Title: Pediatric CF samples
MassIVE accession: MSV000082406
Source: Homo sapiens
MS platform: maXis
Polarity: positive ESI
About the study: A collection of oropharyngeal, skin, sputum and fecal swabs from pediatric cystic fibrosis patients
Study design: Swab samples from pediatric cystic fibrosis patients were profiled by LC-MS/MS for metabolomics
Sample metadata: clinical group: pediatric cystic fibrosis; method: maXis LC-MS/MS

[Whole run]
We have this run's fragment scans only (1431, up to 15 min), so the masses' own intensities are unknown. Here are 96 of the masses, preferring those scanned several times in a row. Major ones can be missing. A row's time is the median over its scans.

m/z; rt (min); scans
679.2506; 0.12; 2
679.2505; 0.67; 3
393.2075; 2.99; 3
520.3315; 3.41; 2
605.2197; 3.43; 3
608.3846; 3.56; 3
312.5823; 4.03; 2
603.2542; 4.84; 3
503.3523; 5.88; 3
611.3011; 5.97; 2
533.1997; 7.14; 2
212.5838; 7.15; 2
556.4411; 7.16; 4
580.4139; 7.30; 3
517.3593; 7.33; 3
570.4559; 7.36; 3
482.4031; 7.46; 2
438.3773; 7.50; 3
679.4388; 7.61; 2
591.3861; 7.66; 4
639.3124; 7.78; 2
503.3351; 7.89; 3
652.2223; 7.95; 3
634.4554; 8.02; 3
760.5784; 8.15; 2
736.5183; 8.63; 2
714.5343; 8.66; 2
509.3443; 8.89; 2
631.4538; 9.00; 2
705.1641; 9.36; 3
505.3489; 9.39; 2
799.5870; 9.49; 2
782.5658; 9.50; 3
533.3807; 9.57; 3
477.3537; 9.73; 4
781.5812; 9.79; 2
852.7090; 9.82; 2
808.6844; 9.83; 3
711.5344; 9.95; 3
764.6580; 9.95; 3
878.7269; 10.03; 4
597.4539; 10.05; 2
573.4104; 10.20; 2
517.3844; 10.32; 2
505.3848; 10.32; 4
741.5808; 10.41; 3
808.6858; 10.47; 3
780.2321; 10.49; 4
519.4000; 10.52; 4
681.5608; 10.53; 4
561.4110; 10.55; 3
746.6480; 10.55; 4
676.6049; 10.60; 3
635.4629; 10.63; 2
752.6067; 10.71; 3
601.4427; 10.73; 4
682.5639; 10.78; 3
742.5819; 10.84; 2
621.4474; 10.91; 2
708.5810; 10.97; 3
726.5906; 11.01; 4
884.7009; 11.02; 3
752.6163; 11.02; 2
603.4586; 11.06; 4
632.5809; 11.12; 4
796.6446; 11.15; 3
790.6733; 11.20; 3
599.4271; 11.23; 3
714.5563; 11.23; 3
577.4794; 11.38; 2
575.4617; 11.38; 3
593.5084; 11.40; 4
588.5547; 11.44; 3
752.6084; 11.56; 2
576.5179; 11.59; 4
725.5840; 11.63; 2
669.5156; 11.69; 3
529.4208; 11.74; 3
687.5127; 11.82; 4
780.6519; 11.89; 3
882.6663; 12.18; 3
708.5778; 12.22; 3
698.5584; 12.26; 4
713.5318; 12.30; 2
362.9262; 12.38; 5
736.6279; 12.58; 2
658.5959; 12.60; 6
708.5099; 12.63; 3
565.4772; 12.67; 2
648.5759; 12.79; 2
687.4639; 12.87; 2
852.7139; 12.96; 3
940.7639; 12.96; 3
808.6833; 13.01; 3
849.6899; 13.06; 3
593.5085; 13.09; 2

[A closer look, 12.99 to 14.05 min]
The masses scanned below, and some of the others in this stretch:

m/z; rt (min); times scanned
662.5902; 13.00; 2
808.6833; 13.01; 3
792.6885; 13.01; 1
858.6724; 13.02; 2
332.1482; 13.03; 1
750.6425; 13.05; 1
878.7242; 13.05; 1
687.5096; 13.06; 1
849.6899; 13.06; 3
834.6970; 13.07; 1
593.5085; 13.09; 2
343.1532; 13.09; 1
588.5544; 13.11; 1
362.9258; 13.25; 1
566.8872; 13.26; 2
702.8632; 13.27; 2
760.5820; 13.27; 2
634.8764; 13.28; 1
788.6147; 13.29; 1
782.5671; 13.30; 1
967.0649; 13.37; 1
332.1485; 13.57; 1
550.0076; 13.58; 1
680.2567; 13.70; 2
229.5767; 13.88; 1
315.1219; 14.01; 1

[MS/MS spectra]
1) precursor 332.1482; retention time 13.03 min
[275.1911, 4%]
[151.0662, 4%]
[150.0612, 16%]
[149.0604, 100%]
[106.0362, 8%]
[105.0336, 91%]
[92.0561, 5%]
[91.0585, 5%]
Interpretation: Ion formula C18H22NO5+; adduct and structure open. This scan alone may not settle the call.

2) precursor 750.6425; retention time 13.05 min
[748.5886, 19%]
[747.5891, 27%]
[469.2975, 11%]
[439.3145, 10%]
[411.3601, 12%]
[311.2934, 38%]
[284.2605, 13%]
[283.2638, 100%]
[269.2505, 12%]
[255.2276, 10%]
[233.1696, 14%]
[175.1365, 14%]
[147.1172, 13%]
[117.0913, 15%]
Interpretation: Fragments with one fitting formula: 147.1172 C11H15+, 117.0913 C6H13O2+. Formula: undetermined. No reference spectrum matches.

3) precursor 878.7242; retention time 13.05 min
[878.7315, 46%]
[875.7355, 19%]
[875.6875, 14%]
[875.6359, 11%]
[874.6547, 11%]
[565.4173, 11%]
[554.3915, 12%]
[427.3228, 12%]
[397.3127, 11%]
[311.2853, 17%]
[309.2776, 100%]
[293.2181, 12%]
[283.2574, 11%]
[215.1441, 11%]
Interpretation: Ion formula probably C56H96NO6+. This scan alone may not settle the call.

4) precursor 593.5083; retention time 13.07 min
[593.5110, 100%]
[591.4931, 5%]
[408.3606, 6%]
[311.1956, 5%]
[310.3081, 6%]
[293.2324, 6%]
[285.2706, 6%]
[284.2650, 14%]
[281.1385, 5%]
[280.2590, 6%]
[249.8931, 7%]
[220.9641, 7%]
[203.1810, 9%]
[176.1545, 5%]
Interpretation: Ion formula probably C35H70NaO5+. Another ion of the same compound would help confirm this.

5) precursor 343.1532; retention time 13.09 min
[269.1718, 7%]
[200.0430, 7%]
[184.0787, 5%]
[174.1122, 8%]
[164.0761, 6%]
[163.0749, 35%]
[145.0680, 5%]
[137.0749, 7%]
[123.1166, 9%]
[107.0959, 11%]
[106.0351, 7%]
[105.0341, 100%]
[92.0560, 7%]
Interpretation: Likely Di(propylene glycol) dibenzoate, CC(COCC(C)OC(=O)c1ccccc1)OC(=O)c1ccccc1 (C20H22O5, [M+H]+). Likely class: Benzene and substituted derivatives.
Peaks: 105.0341: C7H5O+ benzoyl | 123.1166: C9H15+ | 163.0749: C10H11O2+ (*CC(C)OC(=O)c1ccccc1)
Structure candidates for C20H22O5 [M+H]+, most likely first: Di(propylene glycol) dibenzoate, CC(COCC(C)OC(=O)c1ccccc1)OC(=O)c1ccccc1 (81%) | 2-(2-benzoyloxypropoxy)propyl benzoate, CC(COC(=O)c1ccccc1)OCC(C)OC(=O)c1ccccc1 (8%) | 3-(2-benzoyloxypropoxy)propyl benzoate, CC(COCCCOC(=O)c1ccccc1)OC(=O)c1ccccc1 (4%) | something else (7%)

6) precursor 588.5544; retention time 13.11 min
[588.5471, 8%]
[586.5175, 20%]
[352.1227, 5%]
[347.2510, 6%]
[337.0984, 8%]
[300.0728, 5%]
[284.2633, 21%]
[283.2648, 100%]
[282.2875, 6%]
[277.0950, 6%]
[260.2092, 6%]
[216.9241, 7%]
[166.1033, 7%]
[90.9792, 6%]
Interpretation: Ion formula probably C35H74NO5+. This scan alone may not settle the call.

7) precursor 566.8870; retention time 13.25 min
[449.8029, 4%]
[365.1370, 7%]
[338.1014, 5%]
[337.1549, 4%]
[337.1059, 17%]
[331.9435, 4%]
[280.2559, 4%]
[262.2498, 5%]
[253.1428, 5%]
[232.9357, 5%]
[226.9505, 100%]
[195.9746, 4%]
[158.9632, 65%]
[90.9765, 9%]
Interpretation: Likely salt cluster ion.

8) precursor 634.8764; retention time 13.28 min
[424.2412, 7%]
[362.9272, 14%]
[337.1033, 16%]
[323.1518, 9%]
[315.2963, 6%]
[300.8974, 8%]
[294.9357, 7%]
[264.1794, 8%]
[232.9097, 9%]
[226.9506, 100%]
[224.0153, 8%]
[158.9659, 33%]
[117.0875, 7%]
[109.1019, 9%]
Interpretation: Likely salt cluster ion. This scan alone may not settle the call.

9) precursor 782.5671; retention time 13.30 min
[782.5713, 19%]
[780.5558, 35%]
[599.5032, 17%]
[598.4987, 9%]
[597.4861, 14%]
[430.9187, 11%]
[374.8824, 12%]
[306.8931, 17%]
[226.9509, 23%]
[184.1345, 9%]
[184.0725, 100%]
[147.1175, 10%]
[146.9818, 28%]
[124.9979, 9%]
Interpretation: Likely formula C44H80NO8P ([M+H]+, ion C44H81NO8P+).
Peaks: 184.0725: C5H15NO4P+ | 598.4987: C42H64NO+ | 599.5032: C39H67O4+ | 782.5713: precursor

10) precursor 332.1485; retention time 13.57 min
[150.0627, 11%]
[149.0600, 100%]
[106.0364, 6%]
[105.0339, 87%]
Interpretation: Diethylene glycol dibenzoate, O=C(OCCOCCOC(=O)c1ccccc1)c1ccccc1; C18H18O5, [M+NH4]+. No standard was run. Likely class: Benzene and substituted derivatives. This scan alone may not settle the call.
Peaks: 105.0339: C7H5O+ benzoyl | 149.0600: C9H9O2+ (*CCOC(=O)c1ccccc1)
Structure candidates for C18H18O5 [M+NH4]+, most likely first: Diethylene glycol dibenzoate, O=C(OCCOCCOC(=O)c1ccccc1)c1ccccc1 (91%) | something else (9%)

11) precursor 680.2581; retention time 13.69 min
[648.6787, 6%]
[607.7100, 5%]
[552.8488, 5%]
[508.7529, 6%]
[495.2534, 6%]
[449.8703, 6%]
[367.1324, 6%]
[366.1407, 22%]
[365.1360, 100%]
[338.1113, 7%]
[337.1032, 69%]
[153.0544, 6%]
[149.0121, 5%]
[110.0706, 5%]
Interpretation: Fragments with one fitting formula: 153.0544 C8H9O3+, 110.0706 C5H8N3+. Formula: undetermined. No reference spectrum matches.

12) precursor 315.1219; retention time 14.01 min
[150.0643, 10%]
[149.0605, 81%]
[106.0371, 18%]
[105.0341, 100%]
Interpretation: Ion formula probably C18H19O5+. Another ion of the same compound would help confirm this.
Peaks: 105.0341: C7H5O+

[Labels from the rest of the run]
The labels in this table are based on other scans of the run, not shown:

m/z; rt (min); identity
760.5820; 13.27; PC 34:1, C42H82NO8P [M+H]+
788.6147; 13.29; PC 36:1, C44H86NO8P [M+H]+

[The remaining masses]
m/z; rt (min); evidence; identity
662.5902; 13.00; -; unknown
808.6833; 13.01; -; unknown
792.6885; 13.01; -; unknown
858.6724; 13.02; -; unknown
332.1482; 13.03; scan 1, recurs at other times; probably C18H22NO5+ (perhaps background, or a peak's tail)
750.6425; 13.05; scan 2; unknown
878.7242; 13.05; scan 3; tentatively C56H96NO6+
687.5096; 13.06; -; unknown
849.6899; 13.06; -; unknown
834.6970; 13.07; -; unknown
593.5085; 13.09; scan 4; tentatively C35H70NaO5+
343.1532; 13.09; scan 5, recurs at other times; likely Di(propylene glycol) dibenzoate, C20H22O5 [M+H]+, usually a lab contaminant (perhaps background, or a peak's tail)
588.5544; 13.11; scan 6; tentatively C35H74NO5+
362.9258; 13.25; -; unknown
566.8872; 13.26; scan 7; probably a salt cluster ion
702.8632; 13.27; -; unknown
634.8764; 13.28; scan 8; probably a salt cluster ion
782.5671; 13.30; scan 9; probably C44H80NO8P [M+H]+
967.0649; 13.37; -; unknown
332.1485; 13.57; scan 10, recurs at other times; likely Diethylene glycol dibenzoate, C18H18O5 [M+NH4]+, usually a lab contaminant (perhaps background, or a peak's tail)
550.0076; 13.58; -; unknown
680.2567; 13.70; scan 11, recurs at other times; unknown (perhaps background, or a peak's tail)
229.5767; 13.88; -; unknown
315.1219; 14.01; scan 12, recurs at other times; tentatively C18H19O5+ (perhaps background, or a peak's tail)